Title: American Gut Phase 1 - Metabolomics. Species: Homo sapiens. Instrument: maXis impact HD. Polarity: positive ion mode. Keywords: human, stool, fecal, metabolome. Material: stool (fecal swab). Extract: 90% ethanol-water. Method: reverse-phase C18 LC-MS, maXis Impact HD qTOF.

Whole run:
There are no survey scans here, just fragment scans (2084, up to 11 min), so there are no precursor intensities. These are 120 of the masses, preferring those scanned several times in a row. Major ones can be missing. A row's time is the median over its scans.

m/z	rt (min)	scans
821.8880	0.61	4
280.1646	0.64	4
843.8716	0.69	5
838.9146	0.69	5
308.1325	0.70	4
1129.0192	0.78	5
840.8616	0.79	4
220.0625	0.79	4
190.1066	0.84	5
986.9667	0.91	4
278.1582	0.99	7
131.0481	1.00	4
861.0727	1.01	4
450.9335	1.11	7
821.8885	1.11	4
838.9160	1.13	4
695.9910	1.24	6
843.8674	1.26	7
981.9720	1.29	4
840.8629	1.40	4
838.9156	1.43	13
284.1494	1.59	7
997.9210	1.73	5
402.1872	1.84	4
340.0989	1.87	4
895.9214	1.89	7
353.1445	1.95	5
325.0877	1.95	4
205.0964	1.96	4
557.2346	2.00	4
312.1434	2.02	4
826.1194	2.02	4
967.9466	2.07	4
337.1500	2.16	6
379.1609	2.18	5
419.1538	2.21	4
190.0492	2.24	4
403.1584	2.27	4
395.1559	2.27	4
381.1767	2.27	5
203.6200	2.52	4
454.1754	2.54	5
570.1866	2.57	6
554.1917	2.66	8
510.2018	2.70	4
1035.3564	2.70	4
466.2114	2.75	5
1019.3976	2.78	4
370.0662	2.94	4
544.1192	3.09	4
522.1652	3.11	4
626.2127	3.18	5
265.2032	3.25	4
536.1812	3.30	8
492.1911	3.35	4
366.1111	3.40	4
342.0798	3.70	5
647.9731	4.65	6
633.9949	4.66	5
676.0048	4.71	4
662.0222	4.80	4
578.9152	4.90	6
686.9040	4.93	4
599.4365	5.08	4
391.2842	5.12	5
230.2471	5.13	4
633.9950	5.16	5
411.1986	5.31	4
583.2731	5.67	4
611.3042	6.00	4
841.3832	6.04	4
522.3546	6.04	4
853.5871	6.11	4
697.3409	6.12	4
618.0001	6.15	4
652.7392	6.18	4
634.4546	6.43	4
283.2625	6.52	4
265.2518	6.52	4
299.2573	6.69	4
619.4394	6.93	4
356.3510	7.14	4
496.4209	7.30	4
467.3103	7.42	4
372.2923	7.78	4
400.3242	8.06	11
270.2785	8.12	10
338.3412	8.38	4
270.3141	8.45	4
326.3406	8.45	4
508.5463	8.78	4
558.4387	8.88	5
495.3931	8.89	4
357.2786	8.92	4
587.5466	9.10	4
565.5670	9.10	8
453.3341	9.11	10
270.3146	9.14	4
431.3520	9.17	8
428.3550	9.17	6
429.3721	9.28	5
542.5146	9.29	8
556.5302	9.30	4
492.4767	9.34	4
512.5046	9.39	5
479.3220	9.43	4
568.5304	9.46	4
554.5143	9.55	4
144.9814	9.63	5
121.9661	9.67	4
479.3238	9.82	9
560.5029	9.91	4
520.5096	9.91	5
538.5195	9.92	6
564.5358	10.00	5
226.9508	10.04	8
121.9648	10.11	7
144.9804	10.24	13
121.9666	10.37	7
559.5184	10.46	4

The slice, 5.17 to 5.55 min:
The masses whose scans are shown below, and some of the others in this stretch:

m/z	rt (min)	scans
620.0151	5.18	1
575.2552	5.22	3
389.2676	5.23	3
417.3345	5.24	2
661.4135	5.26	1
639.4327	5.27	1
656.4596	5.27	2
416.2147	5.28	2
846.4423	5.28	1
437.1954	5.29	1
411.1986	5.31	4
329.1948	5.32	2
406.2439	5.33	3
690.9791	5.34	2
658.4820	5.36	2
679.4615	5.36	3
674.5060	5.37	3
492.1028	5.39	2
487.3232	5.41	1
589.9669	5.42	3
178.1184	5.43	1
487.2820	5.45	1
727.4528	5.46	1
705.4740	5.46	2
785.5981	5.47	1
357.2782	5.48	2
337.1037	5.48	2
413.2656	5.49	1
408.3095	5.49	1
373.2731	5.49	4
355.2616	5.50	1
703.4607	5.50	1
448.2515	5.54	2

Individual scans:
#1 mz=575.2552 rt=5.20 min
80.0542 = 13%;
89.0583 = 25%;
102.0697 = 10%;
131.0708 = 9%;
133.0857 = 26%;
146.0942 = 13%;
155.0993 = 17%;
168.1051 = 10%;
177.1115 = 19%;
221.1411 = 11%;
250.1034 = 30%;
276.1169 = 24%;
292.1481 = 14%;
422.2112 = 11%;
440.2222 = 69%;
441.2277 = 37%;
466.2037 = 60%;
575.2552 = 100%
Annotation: C33H36FN2O6+; most likely C33H35FN2O6 as [M+H]+. No structure assigned. A better scan would help confirm this.
Ranked candidates for C33H35FN2O6 [M+H]+: para-Hydroxyatorvastatin, CC(C)c1c(C(=O)Nc2ccc(O)cc2)c(-c2ccccc2)c(-c2ccc(F)cc2)n1CCC(O)CC(O)CC(=O)O 0.24 | ortho-Hydroxyatorvastatin, CC(C)c1c(C(=O)Nc2ccccc2O)c(-c2ccccc2)c(-c2ccc(F)cc2)n1CCC(O)CC(O)CC(=O)O 0.23 | CC(C)c1c(C(=O)Nc2cccc(O)c2)c(-c2ccccc2)c(-c2ccc(F)cc2)n1CCC(O)CC(O)CC(=O)O 0.05 | other 0.48
Peak assignments: 168.1051 C9H13FN2+• | 276.1169 C19H15FN+ | 292.1481 C20H19FN+ | 466.2037 C30H27FN2O2+• | 575.2552 C33H36FN2O6+ precursor

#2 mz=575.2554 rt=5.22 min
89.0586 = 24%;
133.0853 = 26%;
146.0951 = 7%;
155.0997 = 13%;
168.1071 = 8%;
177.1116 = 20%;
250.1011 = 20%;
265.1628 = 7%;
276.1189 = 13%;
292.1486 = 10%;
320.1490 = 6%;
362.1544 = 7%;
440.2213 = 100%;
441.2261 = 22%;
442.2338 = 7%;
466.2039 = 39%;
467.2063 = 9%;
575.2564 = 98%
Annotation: C33H36FN2O6+; most likely C33H35FN2O6 as [M+H]+. No structure assigned. Class: Pyrroles. A better scan would help confirm this.
Ranked candidates for C33H35FN2O6 [M+H]+: para-Hydroxyatorvastatin, CC(C)c1c(C(=O)Nc2ccc(O)cc2)c(-c2ccccc2)c(-c2ccc(F)cc2)n1CCC(O)CC(O)CC(=O)O 0.24 | ortho-Hydroxyatorvastatin, CC(C)c1c(C(=O)Nc2ccccc2O)c(-c2ccccc2)c(-c2ccc(F)cc2)n1CCC(O)CC(O)CC(=O)O 0.23 | CC(C)c1c(C(=O)Nc2cccc(O)c2)c(-c2ccccc2)c(-c2ccc(F)cc2)n1CCC(O)CC(O)CC(=O)O 0.05 | other 0.48
Peak assignments: 146.0951 C10H12N+ | 250.1011 C17H13FN+ | 265.1628 C12H25O6+ | 292.1486 C20H19FN+ | 362.1544 C23H21FNO2+ | 466.2039 C30H27FN2O2+• | 575.2564 C33H36FN2O6+ precursor

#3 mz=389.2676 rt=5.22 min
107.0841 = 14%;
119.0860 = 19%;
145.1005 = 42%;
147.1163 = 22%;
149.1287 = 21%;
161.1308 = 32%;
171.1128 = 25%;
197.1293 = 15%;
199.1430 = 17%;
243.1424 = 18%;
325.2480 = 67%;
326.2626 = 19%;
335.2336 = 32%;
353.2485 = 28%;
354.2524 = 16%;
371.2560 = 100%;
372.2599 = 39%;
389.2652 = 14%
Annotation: Ion formula C24H37O4+; adduct and structure open.

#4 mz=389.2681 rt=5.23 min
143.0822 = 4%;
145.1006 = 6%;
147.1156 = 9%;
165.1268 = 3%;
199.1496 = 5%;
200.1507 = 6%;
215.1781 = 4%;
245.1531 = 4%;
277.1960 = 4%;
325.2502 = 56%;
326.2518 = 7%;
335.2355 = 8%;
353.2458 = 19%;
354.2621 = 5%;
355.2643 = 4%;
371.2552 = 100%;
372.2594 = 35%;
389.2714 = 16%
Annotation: [M+H]+ of C24H36O4; a weak lead is 3,12-Diketocholanic acid, CC(CCC(=O)O)C1CCC2C3CCC4CC(=O)CCC4(C)C3CC(=O)C12C or something close to it.
Ranked candidates for C24H36O4 [M+H]+: 3,12-Diketocholanic acid, CC(CCC(=O)O)C1CCC2C3CCC4CC(=O)CCC4(C)C3CC(=O)C12C 0.32 | 7,12-Dioxo-5beta-cholan-24-oic acid, CC(CCC(=O)O)C1CCC2C3C(=O)CC4CCCCC4(C)C3CC(=O)C12C 0.05 | other 0.63
Peak assignments: 145.1006 C11H13+ | 147.1156 C11H15+ | 215.1781 C16H23+ (C8H14O4 lost) | 325.2502 C23H33O+ (CH2O2 + H2O lost) | 335.2355 C24H31O+ (3 H2O lost) | 353.2458 C24H33O2+ (2 H2O lost) | 371.2552 C24H35O3+ (H2O lost)

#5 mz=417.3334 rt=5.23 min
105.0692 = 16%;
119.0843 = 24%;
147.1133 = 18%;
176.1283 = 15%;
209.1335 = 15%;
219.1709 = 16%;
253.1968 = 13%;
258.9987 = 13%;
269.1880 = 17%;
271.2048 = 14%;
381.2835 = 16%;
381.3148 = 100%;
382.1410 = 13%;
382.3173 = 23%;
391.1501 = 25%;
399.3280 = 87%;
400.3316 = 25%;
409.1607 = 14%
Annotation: Ion formula probably C27H45O3+. A better scan would help confirm this.

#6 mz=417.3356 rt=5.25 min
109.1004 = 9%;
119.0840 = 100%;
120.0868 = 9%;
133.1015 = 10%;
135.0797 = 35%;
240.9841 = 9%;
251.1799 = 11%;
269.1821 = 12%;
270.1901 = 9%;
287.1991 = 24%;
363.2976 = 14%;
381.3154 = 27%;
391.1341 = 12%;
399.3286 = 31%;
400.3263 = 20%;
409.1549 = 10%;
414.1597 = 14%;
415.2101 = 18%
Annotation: Ion formula C27H45O3+; adduct and structure open.
Ranked candidates for C27H44O3 [M+H]+: Calcitriol, C=C1C(=CC=C2CCCC3(C)C2CCC3C(C)CCCC(C)(C)O)CC(O)CC1O 0.25 | Secalciferol, C=C1CCC(O)CC1=CC=C1CCCC2(C)C1CCC2C(C)CCC(O)C(C)(C)O 0.22 | 20S,23-dihydroxycholecalciferol, C=C1CCC(O)CC1=CC=C1CCCC2(C)C1CCC2C(C)(O)CC(O)CC(C)C 0.18 | Tacalcitol, C=C1C(=CC=C2CCCC3(C)C2CCC3C(C)CCC(O)C(C)C)CC(O)CC1O 0.12 | other 0.23
Peak assignments: 109.1004 C8H13+ | 119.0840 C9H11+ | 135.0797 C9H11O+ | 287.1991 C19H27O2+ (C8H18O lost) | 381.3154 C27H41O+ (2 H2O lost)

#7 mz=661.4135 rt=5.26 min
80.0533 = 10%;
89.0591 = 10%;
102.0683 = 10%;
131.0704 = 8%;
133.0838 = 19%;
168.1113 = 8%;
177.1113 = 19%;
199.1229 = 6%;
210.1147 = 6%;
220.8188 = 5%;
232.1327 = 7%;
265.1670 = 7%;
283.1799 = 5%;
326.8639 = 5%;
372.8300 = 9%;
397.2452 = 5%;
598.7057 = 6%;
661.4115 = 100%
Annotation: Fragments with one fitting formula: 131.0704 C6H11O3+, 89.0591 C4H9O2+.

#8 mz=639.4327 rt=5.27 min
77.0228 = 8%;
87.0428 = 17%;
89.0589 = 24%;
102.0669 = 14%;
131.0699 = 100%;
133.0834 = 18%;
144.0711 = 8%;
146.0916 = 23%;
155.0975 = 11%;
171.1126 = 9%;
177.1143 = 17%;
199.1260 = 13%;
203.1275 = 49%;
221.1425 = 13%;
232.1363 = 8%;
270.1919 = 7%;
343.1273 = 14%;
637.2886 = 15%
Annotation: Fragments with one fitting formula: 131.0699 C6H11O3+, 89.0589 C4H9O2+, 87.0428 C4H7O2+, 77.0228 C2H5O3+.

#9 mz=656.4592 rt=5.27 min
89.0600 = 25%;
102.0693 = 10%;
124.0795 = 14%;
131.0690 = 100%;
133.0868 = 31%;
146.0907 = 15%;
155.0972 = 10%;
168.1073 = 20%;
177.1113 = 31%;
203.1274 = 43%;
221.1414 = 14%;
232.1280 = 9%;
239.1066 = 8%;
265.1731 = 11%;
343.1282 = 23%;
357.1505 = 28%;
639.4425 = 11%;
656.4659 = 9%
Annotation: Fragments with one fitting formula: 146.0907 C5H12N3O2+, 89.0600 C4H9O2+.

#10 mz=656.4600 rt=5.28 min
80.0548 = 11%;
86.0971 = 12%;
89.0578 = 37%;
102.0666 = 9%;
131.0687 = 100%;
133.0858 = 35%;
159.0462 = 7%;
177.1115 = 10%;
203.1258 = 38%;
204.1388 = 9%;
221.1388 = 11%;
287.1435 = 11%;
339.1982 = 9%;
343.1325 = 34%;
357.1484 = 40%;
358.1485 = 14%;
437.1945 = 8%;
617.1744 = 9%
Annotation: Ion formula probably C32H66NO12+. This spectrum alone may not be enough to confirm it.
Ranked candidates for C32H62O12 [M+NH4]+: CCCCCCCC(=O)OCCOCCOCCOCCOCCOCCOCCOCCOCCOC(=O)CCCCC 0.22 | CCCCCC(=O)OCCOCCOCCOCCOCCOCCOCCOCCOCCOC(=O)C(CC)CCCC 0.09 | other 0.69
Peak assignments: 131.0687 C6H11O3+ | 133.0858 C6H13O3+ | 203.1258 C10H19O4+ | 221.1388 C13H19NO2+• | 339.1982 C15H31O8+ | 358.1485 C16H24NO8+

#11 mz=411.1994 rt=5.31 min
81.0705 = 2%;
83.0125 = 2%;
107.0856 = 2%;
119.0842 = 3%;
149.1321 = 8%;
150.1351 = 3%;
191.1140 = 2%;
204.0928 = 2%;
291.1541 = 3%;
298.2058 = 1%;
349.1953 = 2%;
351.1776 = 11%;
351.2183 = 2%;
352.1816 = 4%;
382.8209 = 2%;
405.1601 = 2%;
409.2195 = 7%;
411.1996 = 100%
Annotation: Ion formula probably C19H32NaO8+.
Peak assignments: 83.0125 C4H3O2+ | 107.0856 C8H11+ | 119.0842 C9H11+ | 149.1321 C11H17+ | 204.0928 C16H12+• | 291.1541 C15H24NaO4+ (C4H8O4 lost) | 349.1953 C18H30NaO5+ (CH2O3 lost) | 411.1996 C19H32NaO8+ precursor

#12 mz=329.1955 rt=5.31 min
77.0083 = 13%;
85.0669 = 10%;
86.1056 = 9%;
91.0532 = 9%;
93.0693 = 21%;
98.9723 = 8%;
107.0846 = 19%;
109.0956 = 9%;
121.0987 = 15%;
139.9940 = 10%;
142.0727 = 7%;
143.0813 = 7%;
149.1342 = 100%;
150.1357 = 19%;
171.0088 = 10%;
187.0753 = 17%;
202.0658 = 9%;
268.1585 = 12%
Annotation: Ion formula C17H29O6+; adduct and structure open. A better scan would help confirm this. Much of the strong signal is not assigned to this ion.

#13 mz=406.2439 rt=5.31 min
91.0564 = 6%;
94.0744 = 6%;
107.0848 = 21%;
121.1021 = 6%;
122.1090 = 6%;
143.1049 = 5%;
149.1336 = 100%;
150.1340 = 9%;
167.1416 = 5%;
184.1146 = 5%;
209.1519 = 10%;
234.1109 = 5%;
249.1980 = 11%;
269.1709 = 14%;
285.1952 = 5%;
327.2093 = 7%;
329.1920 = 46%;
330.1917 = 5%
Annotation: Ion formula probably C19H36NO8+. A better scan would help confirm this.

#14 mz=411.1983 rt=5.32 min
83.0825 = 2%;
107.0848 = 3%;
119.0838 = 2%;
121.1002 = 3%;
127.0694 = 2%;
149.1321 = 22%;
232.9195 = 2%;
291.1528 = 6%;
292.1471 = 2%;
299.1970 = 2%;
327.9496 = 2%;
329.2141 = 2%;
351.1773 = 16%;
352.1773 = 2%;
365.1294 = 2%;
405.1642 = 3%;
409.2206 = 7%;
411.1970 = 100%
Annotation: Ion formula probably C19H32NaO8+.
Peak assignments: 107.0848 C8H11+ | 121.1002 C9H13+ | 149.1321 C11H17+ | 299.1970 C18H28NaO2+ (CH4O6 lost) | 411.1970 C19H32NaO8+ precursor

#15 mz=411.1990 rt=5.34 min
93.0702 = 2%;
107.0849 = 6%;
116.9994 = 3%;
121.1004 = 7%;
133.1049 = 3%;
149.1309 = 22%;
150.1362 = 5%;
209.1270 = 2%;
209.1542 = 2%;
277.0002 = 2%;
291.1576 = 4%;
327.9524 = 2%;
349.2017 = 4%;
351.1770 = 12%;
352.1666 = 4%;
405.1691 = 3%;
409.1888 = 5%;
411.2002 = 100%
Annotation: Precursor loses C2H4O2 to 351.1770. Fragments with one fitting formula: 149.1309 C11H17+, 121.1004 C9H13+, 107.0849 C8H11+, 93.0702 C7H9+.

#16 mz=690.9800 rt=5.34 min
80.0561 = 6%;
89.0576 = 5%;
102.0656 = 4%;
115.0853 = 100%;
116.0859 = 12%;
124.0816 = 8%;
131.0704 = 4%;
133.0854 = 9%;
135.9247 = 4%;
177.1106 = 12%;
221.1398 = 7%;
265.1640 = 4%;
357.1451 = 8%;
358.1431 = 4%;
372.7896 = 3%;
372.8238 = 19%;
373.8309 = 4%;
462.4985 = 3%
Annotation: Fragments with one fitting formula: 133.0854 C6H13O3+, 115.0853 C5H11N2O+.

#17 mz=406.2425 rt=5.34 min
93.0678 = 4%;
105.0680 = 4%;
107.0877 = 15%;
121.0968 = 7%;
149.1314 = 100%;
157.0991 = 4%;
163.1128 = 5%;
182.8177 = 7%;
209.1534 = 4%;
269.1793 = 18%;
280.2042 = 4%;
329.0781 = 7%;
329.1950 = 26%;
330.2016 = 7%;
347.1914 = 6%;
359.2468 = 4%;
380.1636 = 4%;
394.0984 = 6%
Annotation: Ion formula probably C19H36NO8+. A better scan would help confirm this.
Peak assignments: 149.1314 C11H17+ | 209.1534 C13H21O2+ (C6H15NO6 lost) | 329.1950 C17H29O6+ (C2H7NO2 lost)

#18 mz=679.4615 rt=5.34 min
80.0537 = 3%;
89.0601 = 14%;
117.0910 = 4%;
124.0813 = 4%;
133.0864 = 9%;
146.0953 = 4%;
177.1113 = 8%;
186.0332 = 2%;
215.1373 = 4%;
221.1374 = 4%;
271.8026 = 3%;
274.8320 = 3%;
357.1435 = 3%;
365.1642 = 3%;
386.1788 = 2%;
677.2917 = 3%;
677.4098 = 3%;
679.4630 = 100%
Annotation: Fragments with one fitting formula: 146.0953 C10H12N+, 117.0910 C6H13O2+, 89.0601 C4H9O2+.

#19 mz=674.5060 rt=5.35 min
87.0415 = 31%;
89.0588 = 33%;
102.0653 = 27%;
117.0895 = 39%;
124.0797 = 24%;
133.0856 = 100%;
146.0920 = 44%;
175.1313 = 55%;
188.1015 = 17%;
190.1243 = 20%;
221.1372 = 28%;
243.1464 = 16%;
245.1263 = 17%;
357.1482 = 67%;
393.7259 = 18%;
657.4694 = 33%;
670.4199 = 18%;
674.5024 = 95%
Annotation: Ion formula probably C33H72NO12+. A better scan would help confirm this.

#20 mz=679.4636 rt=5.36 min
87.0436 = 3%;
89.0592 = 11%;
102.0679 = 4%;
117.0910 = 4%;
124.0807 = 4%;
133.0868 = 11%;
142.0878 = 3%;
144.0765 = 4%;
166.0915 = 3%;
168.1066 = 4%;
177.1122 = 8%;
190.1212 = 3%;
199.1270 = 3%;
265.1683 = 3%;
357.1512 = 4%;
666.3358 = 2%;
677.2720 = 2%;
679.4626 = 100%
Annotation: Fragments with one fitting formula: 117.0910 C6H13O2+, 89.0592 C4H9O2+, 87.0436 C4H7O2+.

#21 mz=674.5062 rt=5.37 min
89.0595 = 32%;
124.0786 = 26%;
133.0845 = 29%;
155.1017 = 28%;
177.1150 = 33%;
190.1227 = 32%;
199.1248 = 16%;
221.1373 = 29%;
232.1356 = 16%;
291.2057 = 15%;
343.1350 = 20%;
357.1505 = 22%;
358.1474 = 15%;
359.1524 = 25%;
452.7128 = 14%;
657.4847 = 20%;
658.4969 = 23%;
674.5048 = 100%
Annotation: Ion formula probably C33H72NO12+. A better scan would help confirm this.

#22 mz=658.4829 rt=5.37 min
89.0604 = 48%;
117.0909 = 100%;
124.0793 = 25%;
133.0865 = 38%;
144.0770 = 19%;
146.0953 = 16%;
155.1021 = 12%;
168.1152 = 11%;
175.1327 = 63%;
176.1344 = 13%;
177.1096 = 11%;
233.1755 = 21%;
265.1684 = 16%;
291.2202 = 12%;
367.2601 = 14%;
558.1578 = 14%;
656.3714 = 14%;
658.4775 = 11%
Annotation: Fragments with one fitting formula: 146.0953 C10H12N+, 117.0909 C6H13O2+.

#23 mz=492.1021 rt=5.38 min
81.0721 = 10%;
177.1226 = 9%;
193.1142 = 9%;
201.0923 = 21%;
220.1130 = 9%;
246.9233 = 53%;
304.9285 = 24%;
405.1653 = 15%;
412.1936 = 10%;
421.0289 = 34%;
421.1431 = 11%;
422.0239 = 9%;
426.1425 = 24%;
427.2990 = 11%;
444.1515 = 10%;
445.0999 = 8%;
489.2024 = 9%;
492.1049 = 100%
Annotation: No annotation.

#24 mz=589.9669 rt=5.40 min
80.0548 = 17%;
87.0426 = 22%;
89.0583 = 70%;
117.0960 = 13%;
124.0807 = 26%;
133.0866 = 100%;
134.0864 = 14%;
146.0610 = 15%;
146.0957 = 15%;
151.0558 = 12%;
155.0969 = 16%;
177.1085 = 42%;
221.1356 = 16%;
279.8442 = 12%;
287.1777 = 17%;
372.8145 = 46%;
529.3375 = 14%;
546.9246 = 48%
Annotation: Fragments with one fitting formula: 146.0957 C10H12N+, 89.0583 C4H9O2+, 87.0426 C4H7O2+.

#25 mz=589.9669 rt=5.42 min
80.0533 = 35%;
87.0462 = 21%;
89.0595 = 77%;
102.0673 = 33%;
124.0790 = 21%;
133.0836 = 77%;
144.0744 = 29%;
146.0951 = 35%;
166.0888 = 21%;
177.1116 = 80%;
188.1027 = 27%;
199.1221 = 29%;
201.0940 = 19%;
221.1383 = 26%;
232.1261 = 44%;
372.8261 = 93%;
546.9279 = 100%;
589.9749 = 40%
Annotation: Fragments with one fitting formula: 146.0951 C10H12N+, 89.0595 C4H9O2+.

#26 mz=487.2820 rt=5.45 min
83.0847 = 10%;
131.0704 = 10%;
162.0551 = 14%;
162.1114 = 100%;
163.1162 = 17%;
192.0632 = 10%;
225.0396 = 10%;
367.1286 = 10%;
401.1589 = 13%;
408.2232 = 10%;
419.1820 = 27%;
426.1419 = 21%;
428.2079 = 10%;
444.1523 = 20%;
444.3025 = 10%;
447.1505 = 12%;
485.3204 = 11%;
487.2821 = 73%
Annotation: Fragments with one fitting formula: 131.0704 C6H11O3+, 83.0847 C6H11+.

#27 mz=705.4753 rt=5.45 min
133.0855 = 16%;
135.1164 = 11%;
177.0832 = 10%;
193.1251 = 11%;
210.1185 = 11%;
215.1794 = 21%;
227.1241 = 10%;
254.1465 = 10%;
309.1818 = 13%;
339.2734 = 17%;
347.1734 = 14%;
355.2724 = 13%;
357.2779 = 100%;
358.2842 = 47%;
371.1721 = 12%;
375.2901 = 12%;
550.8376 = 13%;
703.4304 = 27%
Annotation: Fragments with one fitting formula: 135.1164 C10H15+, 133.0855 C6H13O3+.

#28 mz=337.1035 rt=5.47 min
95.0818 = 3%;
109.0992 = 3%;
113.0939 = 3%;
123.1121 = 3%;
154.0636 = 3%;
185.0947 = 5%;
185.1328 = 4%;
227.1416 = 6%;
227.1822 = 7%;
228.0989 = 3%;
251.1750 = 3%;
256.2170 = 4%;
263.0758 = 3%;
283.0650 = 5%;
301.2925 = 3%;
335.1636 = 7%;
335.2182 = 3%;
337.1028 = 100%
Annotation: Ion formula probably C18H18NaO5+. A better scan would help confirm this.

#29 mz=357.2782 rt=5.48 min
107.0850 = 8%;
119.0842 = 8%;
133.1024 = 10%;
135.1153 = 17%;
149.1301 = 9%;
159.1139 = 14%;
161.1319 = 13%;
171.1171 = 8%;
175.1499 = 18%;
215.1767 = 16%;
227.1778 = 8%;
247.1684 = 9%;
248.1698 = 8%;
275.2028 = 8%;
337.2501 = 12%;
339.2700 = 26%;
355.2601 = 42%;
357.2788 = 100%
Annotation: Ion formula C24H37O2+; adduct and structure open.

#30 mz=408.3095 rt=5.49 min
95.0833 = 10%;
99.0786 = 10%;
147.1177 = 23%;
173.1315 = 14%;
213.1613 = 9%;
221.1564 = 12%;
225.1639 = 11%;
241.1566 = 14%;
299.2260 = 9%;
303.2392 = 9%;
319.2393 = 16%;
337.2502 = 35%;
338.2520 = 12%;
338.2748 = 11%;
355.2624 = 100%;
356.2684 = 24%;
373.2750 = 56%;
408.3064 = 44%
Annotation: Tentatively 3a,7k-chenodeoxy-cholic-acid, CC(CCC(=O)O)C1CCC2C3C(=O)CC4CC(O)CCC4(C)C3CCC12C (C24H38O4, [M+NH4]+).

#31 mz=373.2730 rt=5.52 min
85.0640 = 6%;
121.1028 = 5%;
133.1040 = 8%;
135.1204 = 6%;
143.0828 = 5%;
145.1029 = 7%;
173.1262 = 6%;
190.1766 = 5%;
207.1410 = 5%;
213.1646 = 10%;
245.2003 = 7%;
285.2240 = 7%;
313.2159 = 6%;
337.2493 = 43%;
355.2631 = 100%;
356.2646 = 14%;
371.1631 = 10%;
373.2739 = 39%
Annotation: Appears at about the same time as scan 30, and the two masses fit one molecule, C24H38O4, as [M+NH4]+ there and [M+H-H2O]+ here. The ion is then C24H37O3+.
Ranked candidates for C24H38O4 [M+H-H2O]+: 12-Ketolithocholic acid, CC(CCC(=O)O)C1CCC2C3CCC4CC(O)CCC4(C)C3CC(=O)C12C 0.07 | 3beta,6beta-Dihydroxychol-4-en-24-oic Acid, CC(CCC(=O)O)C1CCC2C3CC(O)C4=CC(O)CCC4(C)C3CCC12C 0.05 | other 0.88
Peak assignments: 85.0640 C5H9O+ | 313.2159 C21H29O2+ (C3H8O lost) | 337.2493 C24H33O+ (2 H2O lost) | 355.2631 C24H35O2+ (H2O lost) | 373.2739 C24H37O3+ precursor

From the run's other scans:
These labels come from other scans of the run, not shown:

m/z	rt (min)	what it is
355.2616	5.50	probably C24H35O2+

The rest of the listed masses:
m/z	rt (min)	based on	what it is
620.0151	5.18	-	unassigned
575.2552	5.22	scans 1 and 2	probably C33H35FN2O6 [M+H]+
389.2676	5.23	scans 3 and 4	tentatively 3,12-Diketocholanic acid or an isomer, C24H36O4 [M+H]+
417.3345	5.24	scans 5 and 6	tentatively C27H45O3+
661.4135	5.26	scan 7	unassigned
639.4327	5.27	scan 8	unassigned
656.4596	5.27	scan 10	tentatively C32H66NO12+
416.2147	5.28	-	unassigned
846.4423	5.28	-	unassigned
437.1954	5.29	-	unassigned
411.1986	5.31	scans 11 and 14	tentatively C19H32NaO8+
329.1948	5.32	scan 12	probably C17H29O6+ (the spectrum may be mixed)
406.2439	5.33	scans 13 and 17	tentatively C19H36NO8+
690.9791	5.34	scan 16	unassigned
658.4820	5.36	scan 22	unassigned
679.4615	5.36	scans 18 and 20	unassigned
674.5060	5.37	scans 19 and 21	tentatively C33H72NO12+
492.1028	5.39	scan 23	unassigned
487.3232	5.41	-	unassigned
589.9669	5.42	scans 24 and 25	unassigned
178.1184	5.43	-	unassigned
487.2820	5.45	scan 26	unassigned
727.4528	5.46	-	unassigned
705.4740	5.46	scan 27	unassigned
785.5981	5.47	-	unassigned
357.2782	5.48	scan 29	probably C24H37O2+
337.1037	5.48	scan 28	tentatively C18H18NaO5+
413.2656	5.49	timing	probably [M+Na]+ of the molecule that gives 408.3095 (tentatively 3a,7k-chenodeoxy-cholic-acid)
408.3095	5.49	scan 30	tentatively 3a,7k-chenodeoxy-cholic-acid, C24H38O4 [M+NH4]+
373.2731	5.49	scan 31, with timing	probably [M+H-H2O]+ of the molecule that gives 408.3095 (tentatively 3a,7k-chenodeoxy-cholic-acid)
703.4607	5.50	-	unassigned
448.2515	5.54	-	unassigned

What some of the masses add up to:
- At 5.49 min, 3 masses probably come from one molecule, tentatively 3a,7k-chenodeoxy-cholic-acid (C24H38O4): 408.3095 [M+NH4]+, 413.2656 [M+Na]+ and 373.2731 [M+H-H2O]+.